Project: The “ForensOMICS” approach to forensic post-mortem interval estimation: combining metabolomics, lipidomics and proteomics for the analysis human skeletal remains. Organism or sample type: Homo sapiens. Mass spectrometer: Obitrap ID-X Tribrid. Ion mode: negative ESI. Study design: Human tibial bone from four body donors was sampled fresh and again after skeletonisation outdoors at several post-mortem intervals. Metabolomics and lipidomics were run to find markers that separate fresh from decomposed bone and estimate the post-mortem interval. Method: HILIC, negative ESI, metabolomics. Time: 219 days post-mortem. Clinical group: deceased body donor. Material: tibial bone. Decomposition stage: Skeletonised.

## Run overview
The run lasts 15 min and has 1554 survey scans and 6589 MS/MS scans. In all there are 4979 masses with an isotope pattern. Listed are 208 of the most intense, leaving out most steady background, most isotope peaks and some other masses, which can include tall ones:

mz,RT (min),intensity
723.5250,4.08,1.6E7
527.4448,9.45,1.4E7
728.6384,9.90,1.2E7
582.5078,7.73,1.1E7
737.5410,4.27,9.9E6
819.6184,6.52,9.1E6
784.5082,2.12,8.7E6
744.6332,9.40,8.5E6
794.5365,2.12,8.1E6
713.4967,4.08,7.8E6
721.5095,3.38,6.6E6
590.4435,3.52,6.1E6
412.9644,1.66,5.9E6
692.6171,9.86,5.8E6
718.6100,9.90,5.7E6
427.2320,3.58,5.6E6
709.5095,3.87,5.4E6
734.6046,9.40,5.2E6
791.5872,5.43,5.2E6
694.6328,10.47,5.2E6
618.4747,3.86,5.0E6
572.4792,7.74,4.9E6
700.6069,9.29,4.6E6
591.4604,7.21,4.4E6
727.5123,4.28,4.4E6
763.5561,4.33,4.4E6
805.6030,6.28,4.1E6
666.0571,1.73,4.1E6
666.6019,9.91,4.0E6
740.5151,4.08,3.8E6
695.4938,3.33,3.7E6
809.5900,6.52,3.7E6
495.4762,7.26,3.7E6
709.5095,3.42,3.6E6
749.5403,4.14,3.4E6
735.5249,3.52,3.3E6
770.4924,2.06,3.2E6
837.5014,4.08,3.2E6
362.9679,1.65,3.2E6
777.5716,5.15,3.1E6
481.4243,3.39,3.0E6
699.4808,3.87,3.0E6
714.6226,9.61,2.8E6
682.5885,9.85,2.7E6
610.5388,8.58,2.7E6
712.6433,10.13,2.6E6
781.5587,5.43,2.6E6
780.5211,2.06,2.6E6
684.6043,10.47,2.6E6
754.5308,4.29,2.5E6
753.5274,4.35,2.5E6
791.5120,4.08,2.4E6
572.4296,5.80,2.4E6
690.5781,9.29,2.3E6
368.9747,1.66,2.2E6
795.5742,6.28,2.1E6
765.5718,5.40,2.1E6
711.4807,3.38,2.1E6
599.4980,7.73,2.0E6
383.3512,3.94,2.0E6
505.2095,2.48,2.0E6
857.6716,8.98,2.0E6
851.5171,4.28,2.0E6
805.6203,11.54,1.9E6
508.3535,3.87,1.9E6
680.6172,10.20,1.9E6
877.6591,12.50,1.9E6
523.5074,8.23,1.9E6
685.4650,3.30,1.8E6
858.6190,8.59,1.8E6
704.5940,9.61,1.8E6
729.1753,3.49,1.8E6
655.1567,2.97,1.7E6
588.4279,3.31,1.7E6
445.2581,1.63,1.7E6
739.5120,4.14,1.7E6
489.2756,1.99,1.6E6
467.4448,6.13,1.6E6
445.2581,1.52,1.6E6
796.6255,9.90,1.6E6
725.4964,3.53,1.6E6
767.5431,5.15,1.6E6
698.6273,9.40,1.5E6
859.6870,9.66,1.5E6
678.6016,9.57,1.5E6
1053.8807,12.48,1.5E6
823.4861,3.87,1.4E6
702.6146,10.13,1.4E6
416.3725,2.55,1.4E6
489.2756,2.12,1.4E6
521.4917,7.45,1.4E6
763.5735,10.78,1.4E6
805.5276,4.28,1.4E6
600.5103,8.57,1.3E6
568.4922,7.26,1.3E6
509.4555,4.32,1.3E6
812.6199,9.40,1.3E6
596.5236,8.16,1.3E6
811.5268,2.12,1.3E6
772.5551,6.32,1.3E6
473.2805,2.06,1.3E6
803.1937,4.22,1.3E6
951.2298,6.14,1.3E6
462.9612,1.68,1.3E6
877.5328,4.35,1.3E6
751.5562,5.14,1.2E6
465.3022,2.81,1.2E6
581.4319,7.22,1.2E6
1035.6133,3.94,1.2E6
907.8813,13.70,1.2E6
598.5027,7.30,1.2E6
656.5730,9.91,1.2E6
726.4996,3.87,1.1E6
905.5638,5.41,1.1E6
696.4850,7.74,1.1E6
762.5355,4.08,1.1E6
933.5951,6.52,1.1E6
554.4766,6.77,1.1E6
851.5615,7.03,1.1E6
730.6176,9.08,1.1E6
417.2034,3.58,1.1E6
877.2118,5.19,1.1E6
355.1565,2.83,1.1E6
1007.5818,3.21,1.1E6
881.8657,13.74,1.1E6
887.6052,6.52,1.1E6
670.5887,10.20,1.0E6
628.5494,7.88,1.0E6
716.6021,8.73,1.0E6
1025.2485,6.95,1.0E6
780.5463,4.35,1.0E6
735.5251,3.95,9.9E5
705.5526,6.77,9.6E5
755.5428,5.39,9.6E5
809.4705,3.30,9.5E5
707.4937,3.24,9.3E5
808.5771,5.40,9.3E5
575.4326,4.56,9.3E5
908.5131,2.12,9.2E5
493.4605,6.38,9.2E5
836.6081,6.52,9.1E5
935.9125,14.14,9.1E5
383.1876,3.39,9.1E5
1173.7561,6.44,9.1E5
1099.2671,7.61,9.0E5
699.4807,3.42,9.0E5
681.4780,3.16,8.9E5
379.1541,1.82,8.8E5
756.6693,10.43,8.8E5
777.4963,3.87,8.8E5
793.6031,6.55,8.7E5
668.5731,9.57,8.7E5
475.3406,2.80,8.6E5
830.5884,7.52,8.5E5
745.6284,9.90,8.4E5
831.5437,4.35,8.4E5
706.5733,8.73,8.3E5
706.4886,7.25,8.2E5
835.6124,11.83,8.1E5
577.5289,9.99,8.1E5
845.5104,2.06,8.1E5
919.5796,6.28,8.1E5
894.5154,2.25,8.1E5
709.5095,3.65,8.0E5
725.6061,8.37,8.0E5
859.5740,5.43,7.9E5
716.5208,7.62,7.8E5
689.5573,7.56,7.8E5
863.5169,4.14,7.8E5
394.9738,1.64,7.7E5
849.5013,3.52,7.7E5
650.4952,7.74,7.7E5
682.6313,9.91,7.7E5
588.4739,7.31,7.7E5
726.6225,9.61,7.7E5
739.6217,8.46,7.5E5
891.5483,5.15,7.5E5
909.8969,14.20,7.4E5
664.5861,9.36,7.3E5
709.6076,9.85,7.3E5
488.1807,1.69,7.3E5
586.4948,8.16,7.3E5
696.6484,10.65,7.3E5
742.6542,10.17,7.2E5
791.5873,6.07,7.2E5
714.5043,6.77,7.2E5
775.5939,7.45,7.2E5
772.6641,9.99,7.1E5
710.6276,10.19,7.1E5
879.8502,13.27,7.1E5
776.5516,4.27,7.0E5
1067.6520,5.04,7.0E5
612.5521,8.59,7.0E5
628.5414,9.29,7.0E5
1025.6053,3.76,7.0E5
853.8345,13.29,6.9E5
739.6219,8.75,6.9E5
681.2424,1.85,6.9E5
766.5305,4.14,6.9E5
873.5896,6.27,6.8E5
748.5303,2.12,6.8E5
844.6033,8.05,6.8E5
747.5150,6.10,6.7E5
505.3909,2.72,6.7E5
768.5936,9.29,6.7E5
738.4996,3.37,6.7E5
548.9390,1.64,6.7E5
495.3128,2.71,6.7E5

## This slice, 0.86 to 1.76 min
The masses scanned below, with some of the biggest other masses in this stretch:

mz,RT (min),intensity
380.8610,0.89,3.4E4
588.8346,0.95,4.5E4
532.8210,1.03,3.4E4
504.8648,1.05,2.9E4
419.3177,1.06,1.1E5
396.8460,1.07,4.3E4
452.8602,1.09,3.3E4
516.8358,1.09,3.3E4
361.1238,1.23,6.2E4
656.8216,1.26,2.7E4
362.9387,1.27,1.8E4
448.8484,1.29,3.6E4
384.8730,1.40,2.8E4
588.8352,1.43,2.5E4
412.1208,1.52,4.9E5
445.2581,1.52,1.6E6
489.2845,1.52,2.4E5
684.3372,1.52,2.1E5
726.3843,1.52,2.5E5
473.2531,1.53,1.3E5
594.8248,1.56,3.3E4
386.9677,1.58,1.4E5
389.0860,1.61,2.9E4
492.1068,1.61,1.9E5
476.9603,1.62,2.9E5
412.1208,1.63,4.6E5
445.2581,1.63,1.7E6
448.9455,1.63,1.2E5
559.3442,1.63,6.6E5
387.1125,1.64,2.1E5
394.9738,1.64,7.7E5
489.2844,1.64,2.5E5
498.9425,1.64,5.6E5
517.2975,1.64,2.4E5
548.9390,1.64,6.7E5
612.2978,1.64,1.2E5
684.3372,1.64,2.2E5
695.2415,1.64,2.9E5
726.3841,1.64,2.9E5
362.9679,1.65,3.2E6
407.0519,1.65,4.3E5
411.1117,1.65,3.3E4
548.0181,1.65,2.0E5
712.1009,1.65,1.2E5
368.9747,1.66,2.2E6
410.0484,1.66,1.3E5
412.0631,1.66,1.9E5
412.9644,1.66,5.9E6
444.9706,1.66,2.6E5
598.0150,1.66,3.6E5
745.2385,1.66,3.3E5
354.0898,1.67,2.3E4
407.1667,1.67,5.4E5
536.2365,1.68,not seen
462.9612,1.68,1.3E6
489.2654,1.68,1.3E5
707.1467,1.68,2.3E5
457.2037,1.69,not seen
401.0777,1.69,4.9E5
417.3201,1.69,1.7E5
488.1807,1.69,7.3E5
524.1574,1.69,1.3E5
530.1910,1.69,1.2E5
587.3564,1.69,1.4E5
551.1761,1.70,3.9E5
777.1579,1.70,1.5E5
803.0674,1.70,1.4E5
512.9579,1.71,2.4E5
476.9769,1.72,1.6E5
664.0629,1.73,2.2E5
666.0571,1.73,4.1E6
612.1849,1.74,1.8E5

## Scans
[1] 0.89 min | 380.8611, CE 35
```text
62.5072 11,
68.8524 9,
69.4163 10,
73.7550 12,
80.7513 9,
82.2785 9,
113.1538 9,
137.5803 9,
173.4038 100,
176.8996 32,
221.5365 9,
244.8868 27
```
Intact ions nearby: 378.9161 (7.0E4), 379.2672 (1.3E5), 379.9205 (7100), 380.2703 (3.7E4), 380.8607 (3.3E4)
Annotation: Reads as inorganic or metal-containing ion. A better scan would help confirm this. (p = 0.78) The spectrum may be mixed.

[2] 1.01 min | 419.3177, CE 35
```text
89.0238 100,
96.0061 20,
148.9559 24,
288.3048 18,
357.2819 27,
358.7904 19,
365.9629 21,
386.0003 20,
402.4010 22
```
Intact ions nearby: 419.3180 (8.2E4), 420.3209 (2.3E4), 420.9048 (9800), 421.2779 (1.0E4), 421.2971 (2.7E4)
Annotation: Formula candidates: C26H43O4-, score 0.24. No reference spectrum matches.

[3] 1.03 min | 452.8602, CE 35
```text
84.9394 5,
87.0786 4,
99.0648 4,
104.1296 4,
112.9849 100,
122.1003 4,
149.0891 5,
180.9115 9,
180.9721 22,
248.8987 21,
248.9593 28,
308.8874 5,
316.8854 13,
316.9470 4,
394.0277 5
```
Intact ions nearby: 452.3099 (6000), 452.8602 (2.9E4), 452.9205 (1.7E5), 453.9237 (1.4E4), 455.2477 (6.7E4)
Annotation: Reads as inorganic or metal-containing ion. (p = 0.80) The spectrum may be mixed.

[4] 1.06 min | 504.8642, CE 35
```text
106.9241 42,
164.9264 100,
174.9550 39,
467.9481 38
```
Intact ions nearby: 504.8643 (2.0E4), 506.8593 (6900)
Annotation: Reads as inorganic or metal-containing ion. (p = 0.65)

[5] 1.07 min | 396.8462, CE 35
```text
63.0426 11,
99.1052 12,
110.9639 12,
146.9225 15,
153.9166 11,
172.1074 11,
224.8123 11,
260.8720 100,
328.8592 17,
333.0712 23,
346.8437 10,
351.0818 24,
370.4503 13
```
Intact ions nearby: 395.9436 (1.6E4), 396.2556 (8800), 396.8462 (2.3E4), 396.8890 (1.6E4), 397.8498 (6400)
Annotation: Reads as inorganic or metal-containing ion. (p = 0.80) The spectrum may be mixed.

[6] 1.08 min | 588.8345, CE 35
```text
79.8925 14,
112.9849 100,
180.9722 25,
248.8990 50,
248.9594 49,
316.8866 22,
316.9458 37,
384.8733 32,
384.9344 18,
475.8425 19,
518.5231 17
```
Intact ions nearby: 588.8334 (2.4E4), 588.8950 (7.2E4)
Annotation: Reads as inorganic or metal-containing ion. (p = 0.80) The spectrum may be mixed.

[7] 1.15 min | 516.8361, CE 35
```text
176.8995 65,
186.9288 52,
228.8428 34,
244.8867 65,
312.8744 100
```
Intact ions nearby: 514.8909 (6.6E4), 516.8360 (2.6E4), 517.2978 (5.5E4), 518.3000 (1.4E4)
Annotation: Reads as inorganic or metal-containing ion. (p = 0.80) The spectrum may be mixed.

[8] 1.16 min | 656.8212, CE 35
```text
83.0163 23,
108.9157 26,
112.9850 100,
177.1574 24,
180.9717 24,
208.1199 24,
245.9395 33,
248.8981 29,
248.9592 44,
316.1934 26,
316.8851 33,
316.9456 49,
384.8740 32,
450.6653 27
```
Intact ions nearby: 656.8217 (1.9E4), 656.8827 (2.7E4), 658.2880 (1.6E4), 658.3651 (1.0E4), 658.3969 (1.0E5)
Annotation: Reads as inorganic or metal-containing ion. (p = 0.65) The spectrum may be mixed.

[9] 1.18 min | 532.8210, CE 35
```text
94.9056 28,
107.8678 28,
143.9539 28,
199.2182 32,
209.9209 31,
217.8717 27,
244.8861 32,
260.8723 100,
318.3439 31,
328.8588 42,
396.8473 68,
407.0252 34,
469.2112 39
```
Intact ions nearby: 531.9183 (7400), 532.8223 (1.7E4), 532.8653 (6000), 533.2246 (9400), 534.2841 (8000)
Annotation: Reads as inorganic or metal-containing ion. (p = 0.65)

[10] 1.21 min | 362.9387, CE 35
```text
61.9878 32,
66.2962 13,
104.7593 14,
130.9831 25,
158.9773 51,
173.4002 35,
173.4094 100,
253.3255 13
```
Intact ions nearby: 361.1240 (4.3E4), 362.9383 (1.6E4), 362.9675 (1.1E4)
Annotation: Reads as inorganic or metal-containing ion. A better scan would help confirm this. (p = 0.78)

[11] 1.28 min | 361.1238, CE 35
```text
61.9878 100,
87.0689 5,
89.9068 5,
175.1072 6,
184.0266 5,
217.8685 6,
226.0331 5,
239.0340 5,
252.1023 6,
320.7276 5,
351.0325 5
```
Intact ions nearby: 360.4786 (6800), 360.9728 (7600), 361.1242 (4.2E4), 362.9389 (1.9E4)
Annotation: Formula candidates: C18H21N2O4S-, score 0.22. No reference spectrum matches.

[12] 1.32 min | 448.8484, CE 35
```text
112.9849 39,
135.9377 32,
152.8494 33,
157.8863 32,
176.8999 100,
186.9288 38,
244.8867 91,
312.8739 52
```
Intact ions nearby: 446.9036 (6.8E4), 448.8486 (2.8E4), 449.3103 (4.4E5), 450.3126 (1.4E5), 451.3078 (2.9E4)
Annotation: Reads as inorganic or metal-containing ion. (p = 0.80) The spectrum may be mixed.

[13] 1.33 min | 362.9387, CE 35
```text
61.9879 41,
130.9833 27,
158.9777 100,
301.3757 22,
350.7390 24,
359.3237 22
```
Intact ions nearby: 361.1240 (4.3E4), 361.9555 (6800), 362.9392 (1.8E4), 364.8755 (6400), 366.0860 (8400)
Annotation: Reads as inorganic or metal-containing ion. A better scan would help confirm this. (p = 0.78)

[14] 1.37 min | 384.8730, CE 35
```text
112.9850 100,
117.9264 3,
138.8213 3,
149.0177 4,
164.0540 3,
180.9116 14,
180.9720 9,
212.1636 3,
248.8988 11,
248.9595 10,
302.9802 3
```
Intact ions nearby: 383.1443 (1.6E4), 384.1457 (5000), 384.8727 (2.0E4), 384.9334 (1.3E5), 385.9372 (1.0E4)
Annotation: Reads as inorganic or metal-containing ion. (p = 0.80) The spectrum may be mixed.

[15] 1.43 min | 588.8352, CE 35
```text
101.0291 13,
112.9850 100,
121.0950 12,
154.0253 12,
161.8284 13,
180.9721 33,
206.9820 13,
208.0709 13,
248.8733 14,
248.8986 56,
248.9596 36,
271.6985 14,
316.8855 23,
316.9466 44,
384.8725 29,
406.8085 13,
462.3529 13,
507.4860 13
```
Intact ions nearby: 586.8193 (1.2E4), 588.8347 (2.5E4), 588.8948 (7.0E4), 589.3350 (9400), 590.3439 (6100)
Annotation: Reads as inorganic or metal-containing ion. (p = 0.80) The spectrum may be mixed.

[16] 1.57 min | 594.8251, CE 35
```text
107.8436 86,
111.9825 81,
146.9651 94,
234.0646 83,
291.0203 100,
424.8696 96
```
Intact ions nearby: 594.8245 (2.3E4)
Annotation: Reads as inorganic or metal-containing ion. (p = 0.65)

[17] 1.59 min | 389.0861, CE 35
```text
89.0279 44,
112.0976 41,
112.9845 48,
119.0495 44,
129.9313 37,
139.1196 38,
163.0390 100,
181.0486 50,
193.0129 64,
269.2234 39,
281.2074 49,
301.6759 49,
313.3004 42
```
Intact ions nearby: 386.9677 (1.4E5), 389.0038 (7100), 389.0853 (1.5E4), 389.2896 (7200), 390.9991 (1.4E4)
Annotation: Best ion formula, uncertain: C19H17O9-. Much of the strong signal is not assigned to this ion.

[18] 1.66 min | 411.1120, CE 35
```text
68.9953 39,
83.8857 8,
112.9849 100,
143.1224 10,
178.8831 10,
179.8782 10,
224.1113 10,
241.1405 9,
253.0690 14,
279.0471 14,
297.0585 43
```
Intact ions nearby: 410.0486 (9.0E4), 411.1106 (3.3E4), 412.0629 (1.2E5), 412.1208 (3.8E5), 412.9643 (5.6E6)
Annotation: Formula candidates: C19H19F3N2O3P-, score 0.08. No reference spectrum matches.

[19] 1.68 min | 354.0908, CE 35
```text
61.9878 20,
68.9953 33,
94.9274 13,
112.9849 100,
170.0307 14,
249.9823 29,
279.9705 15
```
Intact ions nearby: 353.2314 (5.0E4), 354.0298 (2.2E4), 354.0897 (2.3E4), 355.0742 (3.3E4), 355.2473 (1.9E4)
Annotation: Best ion formula, uncertain: C20H17ClNO3-. This ion alone may not settle the call. Much of the strong signal is not assigned to this ion.

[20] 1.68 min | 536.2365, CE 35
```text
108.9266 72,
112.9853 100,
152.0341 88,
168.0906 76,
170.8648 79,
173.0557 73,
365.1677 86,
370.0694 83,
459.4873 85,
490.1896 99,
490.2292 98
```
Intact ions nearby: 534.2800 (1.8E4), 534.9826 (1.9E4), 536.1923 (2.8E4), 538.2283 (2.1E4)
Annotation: Neutral losses: CH2O2 to 490.2292. Composition C24H34N5O9-; not identified further. A better scan would help confirm this. (p = 0.95)

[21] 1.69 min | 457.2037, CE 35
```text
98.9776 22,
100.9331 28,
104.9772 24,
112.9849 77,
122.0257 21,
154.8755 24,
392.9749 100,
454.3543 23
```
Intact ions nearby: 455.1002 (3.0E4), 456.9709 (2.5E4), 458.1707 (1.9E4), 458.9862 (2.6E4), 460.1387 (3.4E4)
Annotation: Best ion formula, uncertain: C20H38ClO7S-. This ion alone may not settle the call. Much of the strong signal is not assigned to this ion.

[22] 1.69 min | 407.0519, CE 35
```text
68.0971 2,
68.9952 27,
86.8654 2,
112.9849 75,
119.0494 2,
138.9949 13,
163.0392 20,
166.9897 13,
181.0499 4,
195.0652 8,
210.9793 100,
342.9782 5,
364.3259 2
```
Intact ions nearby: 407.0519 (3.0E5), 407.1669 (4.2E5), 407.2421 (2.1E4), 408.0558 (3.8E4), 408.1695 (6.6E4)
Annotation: Peaks explained: 210.9793 C9H4ClO4-, 166.9897 C8H4ClO2-, 163.0392 C9H7O3-, 138.9949 C7H4ClO-. Likely formula C19H17ClO8 ([M-H]-, ion C19H16ClO8-). (p = 1.00) Likely class: Depsides and depsidones.

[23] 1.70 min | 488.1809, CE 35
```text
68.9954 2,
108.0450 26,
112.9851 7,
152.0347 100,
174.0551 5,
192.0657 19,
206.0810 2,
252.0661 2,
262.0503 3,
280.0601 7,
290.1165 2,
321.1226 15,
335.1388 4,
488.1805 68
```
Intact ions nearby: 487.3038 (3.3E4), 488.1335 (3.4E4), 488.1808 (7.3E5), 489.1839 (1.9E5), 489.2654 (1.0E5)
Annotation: Assigned ions: 321.1226 C19H17N2O3-, 280.0601 C16H10NO4-, 192.0657 C10H10NO3-, 174.0551 C10H8NO2-, 152.0347 C7H6NO3-, 108.0450 C6H6NO-. Likely formula C27H27N3O6 ([M-H]-, ion C27H26N3O6-). (p = 0.88)

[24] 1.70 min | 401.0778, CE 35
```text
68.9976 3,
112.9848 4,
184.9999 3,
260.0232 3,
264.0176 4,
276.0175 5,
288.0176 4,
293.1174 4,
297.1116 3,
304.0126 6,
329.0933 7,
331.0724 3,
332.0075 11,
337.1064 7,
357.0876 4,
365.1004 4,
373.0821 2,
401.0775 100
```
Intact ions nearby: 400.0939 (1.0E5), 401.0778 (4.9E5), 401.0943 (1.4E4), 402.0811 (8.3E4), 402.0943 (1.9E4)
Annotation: Neutral losses: CO to 373.0821, HCl to 365.1004, CO2 to 357.0876. Fragments: 337.1064 C20H17O5-, 329.0933 C19H18ClO3-, 293.1174 C19H17O3-. [M-H]- of C21H19ClO6; a weak lead is Mollicellin J, CC(C)=CCc1c(O)cc2c(c1C)OC(=O)c1c(C)c(Cl)c(O)c(C=O)c1O2 or something close to it. (p = 0.50)

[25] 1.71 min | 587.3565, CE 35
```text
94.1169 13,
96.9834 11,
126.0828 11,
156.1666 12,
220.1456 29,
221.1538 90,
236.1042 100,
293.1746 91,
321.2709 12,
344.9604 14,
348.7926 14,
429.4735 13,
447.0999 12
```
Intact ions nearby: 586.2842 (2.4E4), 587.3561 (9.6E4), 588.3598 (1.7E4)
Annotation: Fragment formulas: 293.1746 C17H25O4-, 221.1538 C14H21O2-. Best ion formula, uncertain: C34H51O8-. (p = 0.64)

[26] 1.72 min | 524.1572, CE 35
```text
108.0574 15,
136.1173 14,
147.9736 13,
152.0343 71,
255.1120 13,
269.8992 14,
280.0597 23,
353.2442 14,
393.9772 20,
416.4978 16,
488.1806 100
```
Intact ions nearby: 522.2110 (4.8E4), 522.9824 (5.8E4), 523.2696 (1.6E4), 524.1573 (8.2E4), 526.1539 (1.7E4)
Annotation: Comes out with scan 23, and the two masses fit one molecule, C27H27N3O6, as [M-H]- there and [M+Cl]- here. That would make the ion C27H27ClN3O6-.

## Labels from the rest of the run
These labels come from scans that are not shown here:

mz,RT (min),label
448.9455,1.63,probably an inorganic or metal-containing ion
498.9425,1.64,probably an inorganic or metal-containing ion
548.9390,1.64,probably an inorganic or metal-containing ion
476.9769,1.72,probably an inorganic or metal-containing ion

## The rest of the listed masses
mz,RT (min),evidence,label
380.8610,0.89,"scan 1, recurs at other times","probably an inorganic or metal-containing ion (perhaps background, or a peak's tail)"
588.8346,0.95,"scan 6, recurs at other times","probably an inorganic or metal-containing ion (perhaps background, or a peak's tail)"
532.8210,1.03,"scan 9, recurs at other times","probably an inorganic or metal-containing ion (perhaps background, or a peak's tail)"
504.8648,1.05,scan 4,probably an inorganic or metal-containing ion
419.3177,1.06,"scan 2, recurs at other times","unassigned (perhaps background, or a peak's tail)"
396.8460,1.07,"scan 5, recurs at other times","probably an inorganic or metal-containing ion (perhaps background, or a peak's tail)"
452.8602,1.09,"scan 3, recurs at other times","probably an inorganic or metal-containing ion (perhaps background, or a peak's tail)"
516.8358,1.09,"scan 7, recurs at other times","probably an inorganic or metal-containing ion (perhaps background, or a peak's tail)"
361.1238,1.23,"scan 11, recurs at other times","unassigned (perhaps background, or a peak's tail)"
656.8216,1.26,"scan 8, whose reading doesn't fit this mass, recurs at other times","unassigned (perhaps background, or a peak's tail)"
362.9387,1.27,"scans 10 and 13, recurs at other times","probably an inorganic or metal-containing ion (perhaps background, or a peak's tail)"
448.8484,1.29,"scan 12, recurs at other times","probably an inorganic or metal-containing ion (perhaps background, or a peak's tail)"
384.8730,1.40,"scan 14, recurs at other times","probably an inorganic or metal-containing ion (perhaps background, or a peak's tail)"
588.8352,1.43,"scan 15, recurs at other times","probably an inorganic or metal-containing ion (perhaps background, or a peak's tail)"
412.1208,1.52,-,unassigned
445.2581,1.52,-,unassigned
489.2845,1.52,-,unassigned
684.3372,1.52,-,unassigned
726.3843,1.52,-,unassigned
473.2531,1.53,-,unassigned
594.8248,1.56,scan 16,probably an inorganic or metal-containing ion
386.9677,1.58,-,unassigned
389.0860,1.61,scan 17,tentatively C19H17O9- (the spectrum may be mixed)
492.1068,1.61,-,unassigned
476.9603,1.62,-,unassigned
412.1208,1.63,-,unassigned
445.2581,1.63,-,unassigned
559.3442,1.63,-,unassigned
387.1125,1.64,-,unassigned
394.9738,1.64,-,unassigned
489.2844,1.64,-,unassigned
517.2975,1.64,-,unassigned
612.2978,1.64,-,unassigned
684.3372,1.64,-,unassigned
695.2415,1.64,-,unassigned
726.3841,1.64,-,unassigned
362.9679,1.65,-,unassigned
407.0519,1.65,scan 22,probably C19H17ClO8 [M-H]-
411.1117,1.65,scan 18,unassigned
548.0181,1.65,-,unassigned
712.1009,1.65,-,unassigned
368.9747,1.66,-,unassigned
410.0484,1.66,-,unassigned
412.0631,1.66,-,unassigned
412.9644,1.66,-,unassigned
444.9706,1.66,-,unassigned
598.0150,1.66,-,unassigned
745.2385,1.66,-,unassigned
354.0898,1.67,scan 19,tentatively C20H17ClNO3- (the spectrum may be mixed)
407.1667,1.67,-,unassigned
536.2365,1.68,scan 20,"probably C24H34N5O9- (not in the survey scan, so doubtful)"
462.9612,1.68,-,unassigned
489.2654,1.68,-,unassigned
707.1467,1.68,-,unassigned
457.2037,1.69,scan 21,"tentatively C20H38ClO7S- (the spectrum may be mixed) (not in the survey scan, so doubtful)"
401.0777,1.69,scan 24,"tentatively Mollicellin J or an isomer, C21H19ClO6 [M-H]-"
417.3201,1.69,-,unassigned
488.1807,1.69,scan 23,probably C27H27N3O6 [M-H]-
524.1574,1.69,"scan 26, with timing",probably [M+Cl]- of the molecule that gives 488.1807 (C27H27N3O6)
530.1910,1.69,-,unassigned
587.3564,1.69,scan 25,tentatively C34H51O8-
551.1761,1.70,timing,probably [M+NO3]- of the molecule that gives 488.1807 (C27H27N3O6)
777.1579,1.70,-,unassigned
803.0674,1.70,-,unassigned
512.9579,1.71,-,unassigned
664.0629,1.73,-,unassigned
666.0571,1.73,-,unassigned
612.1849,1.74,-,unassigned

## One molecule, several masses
- At 1.69 min, 3 masses probably come from one molecule, C27H27N3O6: 488.1807 [M-H]-, 524.1574 [M+Cl]- and 551.1761 [M+NO3]-.